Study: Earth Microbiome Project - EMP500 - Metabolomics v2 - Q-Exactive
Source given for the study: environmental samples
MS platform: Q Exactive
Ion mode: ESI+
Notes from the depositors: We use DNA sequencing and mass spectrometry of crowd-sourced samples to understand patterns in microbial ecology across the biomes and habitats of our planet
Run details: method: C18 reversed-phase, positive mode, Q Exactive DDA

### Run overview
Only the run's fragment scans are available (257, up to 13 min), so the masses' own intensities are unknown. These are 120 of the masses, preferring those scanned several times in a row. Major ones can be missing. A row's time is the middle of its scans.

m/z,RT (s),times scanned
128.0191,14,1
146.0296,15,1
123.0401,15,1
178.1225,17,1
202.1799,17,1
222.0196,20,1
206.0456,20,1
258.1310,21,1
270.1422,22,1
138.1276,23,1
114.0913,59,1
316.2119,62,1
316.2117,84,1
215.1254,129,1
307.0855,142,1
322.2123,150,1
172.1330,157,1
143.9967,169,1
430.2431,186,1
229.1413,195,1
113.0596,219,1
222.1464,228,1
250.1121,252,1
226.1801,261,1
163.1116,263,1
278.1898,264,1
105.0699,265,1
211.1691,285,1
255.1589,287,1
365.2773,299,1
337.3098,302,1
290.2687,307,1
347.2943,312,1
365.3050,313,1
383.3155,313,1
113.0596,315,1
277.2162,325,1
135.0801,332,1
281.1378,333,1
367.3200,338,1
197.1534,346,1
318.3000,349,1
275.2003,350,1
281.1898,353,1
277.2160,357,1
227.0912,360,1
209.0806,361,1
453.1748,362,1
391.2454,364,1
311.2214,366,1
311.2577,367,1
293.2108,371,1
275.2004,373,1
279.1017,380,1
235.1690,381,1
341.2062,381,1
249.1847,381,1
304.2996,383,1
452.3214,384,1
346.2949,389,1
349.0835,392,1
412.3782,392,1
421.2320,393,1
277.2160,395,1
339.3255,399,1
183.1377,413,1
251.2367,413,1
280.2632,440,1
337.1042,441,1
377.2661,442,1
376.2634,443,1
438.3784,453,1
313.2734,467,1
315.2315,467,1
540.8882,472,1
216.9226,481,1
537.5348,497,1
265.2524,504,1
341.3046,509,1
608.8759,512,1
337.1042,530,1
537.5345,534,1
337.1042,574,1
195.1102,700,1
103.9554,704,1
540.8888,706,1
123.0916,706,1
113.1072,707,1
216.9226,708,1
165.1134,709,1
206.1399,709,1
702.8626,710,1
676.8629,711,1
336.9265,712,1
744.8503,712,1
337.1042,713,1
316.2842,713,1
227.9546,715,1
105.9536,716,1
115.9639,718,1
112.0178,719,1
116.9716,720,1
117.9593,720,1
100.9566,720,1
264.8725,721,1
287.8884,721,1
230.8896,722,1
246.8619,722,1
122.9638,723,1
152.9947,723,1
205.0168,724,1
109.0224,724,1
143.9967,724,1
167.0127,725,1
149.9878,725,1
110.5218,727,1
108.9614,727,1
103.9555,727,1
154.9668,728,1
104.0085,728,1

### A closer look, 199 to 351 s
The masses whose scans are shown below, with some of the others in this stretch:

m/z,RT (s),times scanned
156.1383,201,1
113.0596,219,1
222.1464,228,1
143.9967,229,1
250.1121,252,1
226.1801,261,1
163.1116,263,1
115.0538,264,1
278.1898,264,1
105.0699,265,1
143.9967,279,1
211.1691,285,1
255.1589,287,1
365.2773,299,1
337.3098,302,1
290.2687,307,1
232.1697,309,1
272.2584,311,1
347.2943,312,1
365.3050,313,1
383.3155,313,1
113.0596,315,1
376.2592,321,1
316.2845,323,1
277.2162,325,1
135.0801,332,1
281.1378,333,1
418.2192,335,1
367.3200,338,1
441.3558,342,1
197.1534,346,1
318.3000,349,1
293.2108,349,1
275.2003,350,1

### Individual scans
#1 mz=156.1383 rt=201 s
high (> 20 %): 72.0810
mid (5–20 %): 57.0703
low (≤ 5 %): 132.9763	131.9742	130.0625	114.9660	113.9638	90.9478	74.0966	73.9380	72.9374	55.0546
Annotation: C9H18NO+; most likely C9H17NO as [M+H]+. No structure assigned.
Peaks:
57.0703 C4H9+ (C5H9NO lost)
72.0810 C4H10N+ (C5H8O lost)

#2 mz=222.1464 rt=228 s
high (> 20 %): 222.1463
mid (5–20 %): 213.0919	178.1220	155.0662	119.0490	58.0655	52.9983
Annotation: Tentative composition C11H21NNaO2+. This ion alone may not settle the call.

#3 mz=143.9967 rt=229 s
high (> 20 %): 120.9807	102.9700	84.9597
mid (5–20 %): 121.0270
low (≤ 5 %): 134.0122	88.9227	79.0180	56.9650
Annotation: Reads as inorganic or metal-containing ion.

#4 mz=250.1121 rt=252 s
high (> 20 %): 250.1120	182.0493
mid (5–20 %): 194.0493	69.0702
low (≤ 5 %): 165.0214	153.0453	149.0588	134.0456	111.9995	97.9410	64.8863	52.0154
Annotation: Tentatively N-(3-methylbut-2-enyl)-2-methylsulfanyl-7H-purin-6-amine, CSc1nc(NCC=C(C)C)c2[nH]cnc2n1 (C11H15N5S, [M+H]+).
Possible structures for C11H15N5S [M+H]+ (probability):
N-(3-methylbut-2-enyl)-2-methylsulfanyl-7H-purin-6-amine, CSc1nc(NCC=C(C)C)c2[nH]cnc2n1: 0.61
none of these: 0.39
Peaks:
69.0702 C5H9+
134.0456 C5H4N5+
182.0493 C6H8N5S+ (C5H8 lost)
194.0493 C7H8N5S+ (C4H8 lost)
250.1120 C11H16N5S+ precursor

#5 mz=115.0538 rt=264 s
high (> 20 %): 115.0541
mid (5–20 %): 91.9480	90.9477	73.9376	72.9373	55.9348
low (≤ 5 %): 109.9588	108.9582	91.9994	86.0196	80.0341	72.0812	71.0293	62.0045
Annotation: Reads as inorganic or metal-containing ion. This scan alone may not settle the call.

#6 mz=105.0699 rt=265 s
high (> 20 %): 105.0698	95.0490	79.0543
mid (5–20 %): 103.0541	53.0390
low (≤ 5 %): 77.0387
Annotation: Ion formula C8H9+; adduct and structure open.

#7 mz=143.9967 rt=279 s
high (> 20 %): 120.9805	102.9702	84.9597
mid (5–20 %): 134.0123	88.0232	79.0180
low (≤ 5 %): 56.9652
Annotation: Probably not a sample metabolite as such: calcium adduct ion, CaC3H6NO3+.

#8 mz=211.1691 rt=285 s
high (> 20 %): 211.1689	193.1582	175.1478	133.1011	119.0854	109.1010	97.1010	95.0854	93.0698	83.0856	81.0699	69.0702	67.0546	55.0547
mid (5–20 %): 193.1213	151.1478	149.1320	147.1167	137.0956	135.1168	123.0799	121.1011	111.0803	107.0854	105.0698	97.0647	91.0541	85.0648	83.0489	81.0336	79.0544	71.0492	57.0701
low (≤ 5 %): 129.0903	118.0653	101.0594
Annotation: Probably FA 13:1;O, C13H24O3, as [M+H-H2O]+.
Peaks:
55.0547 C4H7+
57.0701 C4H9+
67.0546 C5H7+
69.0702 C5H9+
71.0492 C4H7O+
79.0544 C6H7+
81.0336 C5H5O+
81.0699 C6H9+
83.0489 C5H7O+
83.0856 C6H11+
85.0648 C5H9O+
91.0541 C7H7+
93.0698 C7H9+
95.0854 C7H11+
97.0647 C6H9O+
97.1010 C7H13+
101.0594 C5H9O2+
105.0698 C8H9+
107.0854 C8H11+
109.1010 C8H13+
111.0803 C7H11O+
121.1011 C9H13+ (C4H10O2 lost)
123.0799 C8H11O+ (C5H12O lost)
129.0903 C7H13O2+ (C6H10 lost)
133.1011 C10H13+
135.1168 C10H15+ (C3H8O2 lost)
137.0956 C9H13O+ (C4H10O lost)
147.1167 C11H15+
149.1320 C11H17+ (C2H6O2 lost)
151.1478 C11H19+ (C2H4O2 lost)
175.1478 C13H19+ (2 H2O lost)
193.1582 C13H21O+ (H2O lost)
211.1689 C13H23O2+ precursor

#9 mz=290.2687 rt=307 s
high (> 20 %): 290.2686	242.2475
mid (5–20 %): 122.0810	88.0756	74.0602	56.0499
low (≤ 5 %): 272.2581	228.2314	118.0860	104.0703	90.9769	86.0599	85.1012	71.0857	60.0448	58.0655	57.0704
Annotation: [M+H]+ of C16H35NO3; a weak lead is N,N-bis(2-hydroxyethyl)dodecan-1-amine oxide, CCCCCCCCCCCC[N+]([O-])(CCO)CCO or something close to it.
Possible structures for C16H35NO3 [M+H]+ (probability):
N,N-bis(2-hydroxyethyl)dodecan-1-amine oxide, CCCCCCCCCCCC[N+]([O-])(CCO)CCO: 0.47
none of these: 0.53
Peaks:
56.0499 C3H6N+
57.0704 C4H9+
58.0655 C3H8N+
71.0857 C5H11+
74.0602 C3H8NO+
88.0756 C4H10NO+
118.0860 C5H12NO2+
122.0810 C4H12NO3+
242.2475 C15H32NO+ (CH4O2 lost)
272.2581 C16H34NO2+ (H2O lost)
290.2686 C16H36NO3+ precursor

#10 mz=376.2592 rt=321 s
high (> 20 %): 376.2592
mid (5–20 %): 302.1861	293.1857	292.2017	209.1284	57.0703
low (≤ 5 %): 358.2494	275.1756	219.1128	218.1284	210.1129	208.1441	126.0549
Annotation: Likely CC(C)(C)C(=O)Nc1cc(NC(=O)C(C)(C)C)cc(NC(=O)C(C)(C)C)c1 (C21H33N3O3, [M+H]+).
Possible structures for C21H33N3O3 [M+H]+ (probability):
CC(C)(C)C(=O)Nc1cc(NC(=O)C(C)(C)C)cc(NC(=O)C(C)(C)C)c1: 0.75
none of these: 0.25
Peaks:
57.0703 C4H9+ (piece *C(C)(C)C)
126.0549 C6H8NO2+
208.1441 C11H18N3O+
209.1284 C11H17N2O2+
210.1129 C11H16NO3+
218.1284 C12H16N3O+
219.1128 C12H15N2O2+
275.1756 C16H23N2O2+ (piece *c1cc(NC(=O)C(C)(C)C)cc(NC(=O)C(C)(C)C)c1)
292.2017 C16H26N3O2+ (piece *Nc1cc(NC(=O)C(C)(C)C)cc(NC(=O)C(C)(C)C)c1)
293.1857 C16H25N2O3+ (C5H9N lost)
302.1861 C17H24N3O2+ (C4H10O lost)
358.2494 C21H32N3O2+ (H2O lost)
376.2592 C21H34N3O3+ precursor

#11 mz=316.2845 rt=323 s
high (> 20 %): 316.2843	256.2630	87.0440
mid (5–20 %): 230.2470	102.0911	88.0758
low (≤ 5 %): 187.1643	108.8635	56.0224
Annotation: [M+H]+ of C18H37NO3; a weak lead is 2-[dodecyl(2-hydroxyethyl)amino]ethyl acetate, CCCCCCCCCCCCN(CCO)CCOC(C)=O or something close to it.
Possible structures for C18H37NO3 [M+H]+ (probability):
2-[dodecyl(2-hydroxyethyl)amino]ethyl acetate, CCCCCCCCCCCCN(CCO)CCOC(C)=O: 0.35
none of these: 0.65
Peaks:
87.0440 C4H7O2+
88.0758 C4H10NO+
102.0911 C5H12NO+
230.2470 C14H32NO+ (C4H6O2 lost)
256.2630 C16H34NO+ (C2H4O2 lost)
316.2843 C18H38NO3+ precursor

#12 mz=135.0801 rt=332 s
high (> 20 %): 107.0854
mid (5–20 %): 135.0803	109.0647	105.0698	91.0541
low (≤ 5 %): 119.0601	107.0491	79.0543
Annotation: C9H11O+; most likely C9H10O as [M+H]+. No structure assigned.
Possible structures for C9H10O [M+H]+ (probability):
3,4-Dimethylbenzaldehyde, Cc1ccc(C=O)cc1C: 0.15
2,4-Dimethylbenzaldehyde, Cc1ccc(C=O)c(C)c1: 0.07
3,5-Dimethylbenzaldehyde, Cc1cc(C)cc(C=O)c1: 0.04
none of these: 0.74
Peaks:
79.0543 C6H7+ (C3H4O lost)
91.0541 C7H7+ (C2H4O lost)
105.0698 C8H9+ (CH2O lost)
107.0854 C8H11+ (CO lost)
109.0647 C7H9O+ (C2H2 lost)
135.0803 C9H11O+ precursor

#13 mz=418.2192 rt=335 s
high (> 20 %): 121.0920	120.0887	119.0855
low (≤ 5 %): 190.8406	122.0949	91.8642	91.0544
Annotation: Small ions: 119.0855 C9H11+.

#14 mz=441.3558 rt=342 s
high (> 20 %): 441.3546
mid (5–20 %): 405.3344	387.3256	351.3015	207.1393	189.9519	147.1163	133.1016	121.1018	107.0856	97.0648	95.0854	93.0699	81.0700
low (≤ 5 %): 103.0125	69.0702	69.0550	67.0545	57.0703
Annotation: Mass differences fit 2 H2O to 405.3344. Small ions: 147.1163 C11H15+, 107.0856 C8H11+, 97.0648 C6H9O+, 95.0854 C7H11+, 93.0699 C7H9+, 81.0700 C6H9+, 69.0702 C5H9+, 67.0545 C5H7+, 57.0703 C4H9+. Formula candidates: C26H49O5+ 0.17.

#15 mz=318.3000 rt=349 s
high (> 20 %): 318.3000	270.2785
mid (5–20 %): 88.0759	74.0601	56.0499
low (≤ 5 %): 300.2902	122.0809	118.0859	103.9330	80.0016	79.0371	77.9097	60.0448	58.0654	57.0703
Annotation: [M+H]+ of C18H39NO3; a weak lead is N,N-bis(2-hydroxyethyl)tetradecan-1-amine oxide, CCCCCCCCCCCCCC[N+]([O-])(CCO)CCO or something close to it.
Peaks:
56.0499 C3H6N+
57.0703 C4H9+
58.0654 C3H8N+
60.0448 C2H6NO+
74.0601 C3H8NO+
88.0759 C4H10NO+
118.0859 C5H12NO2+
122.0809 C4H12NO3+
270.2785 C17H36NO+ (CH4O2 lost)
300.2902 C18H38NO2+ (H2O lost)
318.3000 C18H40NO3+ precursor

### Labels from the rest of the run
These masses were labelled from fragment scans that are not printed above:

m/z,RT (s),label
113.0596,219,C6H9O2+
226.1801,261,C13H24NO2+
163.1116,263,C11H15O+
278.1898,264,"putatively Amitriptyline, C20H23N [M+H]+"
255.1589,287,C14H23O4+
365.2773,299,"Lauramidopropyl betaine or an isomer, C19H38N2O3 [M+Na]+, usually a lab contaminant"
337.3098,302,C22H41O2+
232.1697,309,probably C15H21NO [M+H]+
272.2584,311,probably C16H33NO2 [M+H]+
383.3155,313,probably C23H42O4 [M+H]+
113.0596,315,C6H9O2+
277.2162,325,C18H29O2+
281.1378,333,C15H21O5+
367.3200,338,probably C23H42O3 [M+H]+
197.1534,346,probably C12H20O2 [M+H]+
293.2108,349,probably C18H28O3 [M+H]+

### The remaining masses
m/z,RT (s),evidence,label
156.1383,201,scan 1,probably C9H17NO [M+H]+
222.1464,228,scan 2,tentatively C11H21NNaO2+
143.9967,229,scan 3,probably an inorganic or metal-containing ion
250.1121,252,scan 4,"tentatively N-(3-methylbut-2-enyl)-2-methylsulfanyl-7H-purin-6-amine, C11H15N5S [M+H]+"
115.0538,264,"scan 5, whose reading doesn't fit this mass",not assigned
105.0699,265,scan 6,probably C8H9+
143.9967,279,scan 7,probably a calcium adduct ion
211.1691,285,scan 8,"likely FA 13:1;O, C13H24O3 [M+H-H2O]+"
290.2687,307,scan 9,"tentatively N,N-bis(2-hydroxyethyl)dodecan-1-amine oxide or an isomer, C16H35NO3 [M+H]+, usually a lab contaminant"
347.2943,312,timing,probably [M+H-2H2O]+ of the molecule that gives 383.3155 (C23H42O4)
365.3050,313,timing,probably [M+H-H2O]+ of the molecule that gives 383.3155 (C23H42O4)
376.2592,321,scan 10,"likely CC(C)(C)C(=O)Nc1cc(NC(=O)C(C)(C)C)cc(NC(=O)C(C)(C)C)c1, C21H33N3O3 [M+H]+, usually a lab contaminant"
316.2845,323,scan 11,"tentatively 2-[dodecyl(2-hydroxyethyl)amino]ethyl acetate or an isomer, C18H37NO3 [M+H]+, usually a lab contaminant"
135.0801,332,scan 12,probably C9H10O [M+H]+
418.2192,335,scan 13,not assigned
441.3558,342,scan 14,not assigned
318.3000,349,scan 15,"tentatively N,N-bis(2-hydroxyethyl)tetradecan-1-amine oxide or an isomer, C18H39NO3 [M+H]+, usually a lab contaminant"
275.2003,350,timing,probably [M+H-H2O]+ of the molecule that gives 293.2108 (C18H28O3)

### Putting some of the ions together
- At 313 s, 3 masses probably come from one molecule, C23H42O4: 383.3155 [M+H]+, 365.3050 [M+H-H2O]+ and 347.2943 [M+H-2H2O]+.
- At 349 s, 2 masses probably come from one molecule, C18H28O3: 293.2108 [M+H]+ and 275.2003 [M+H-H2O]+.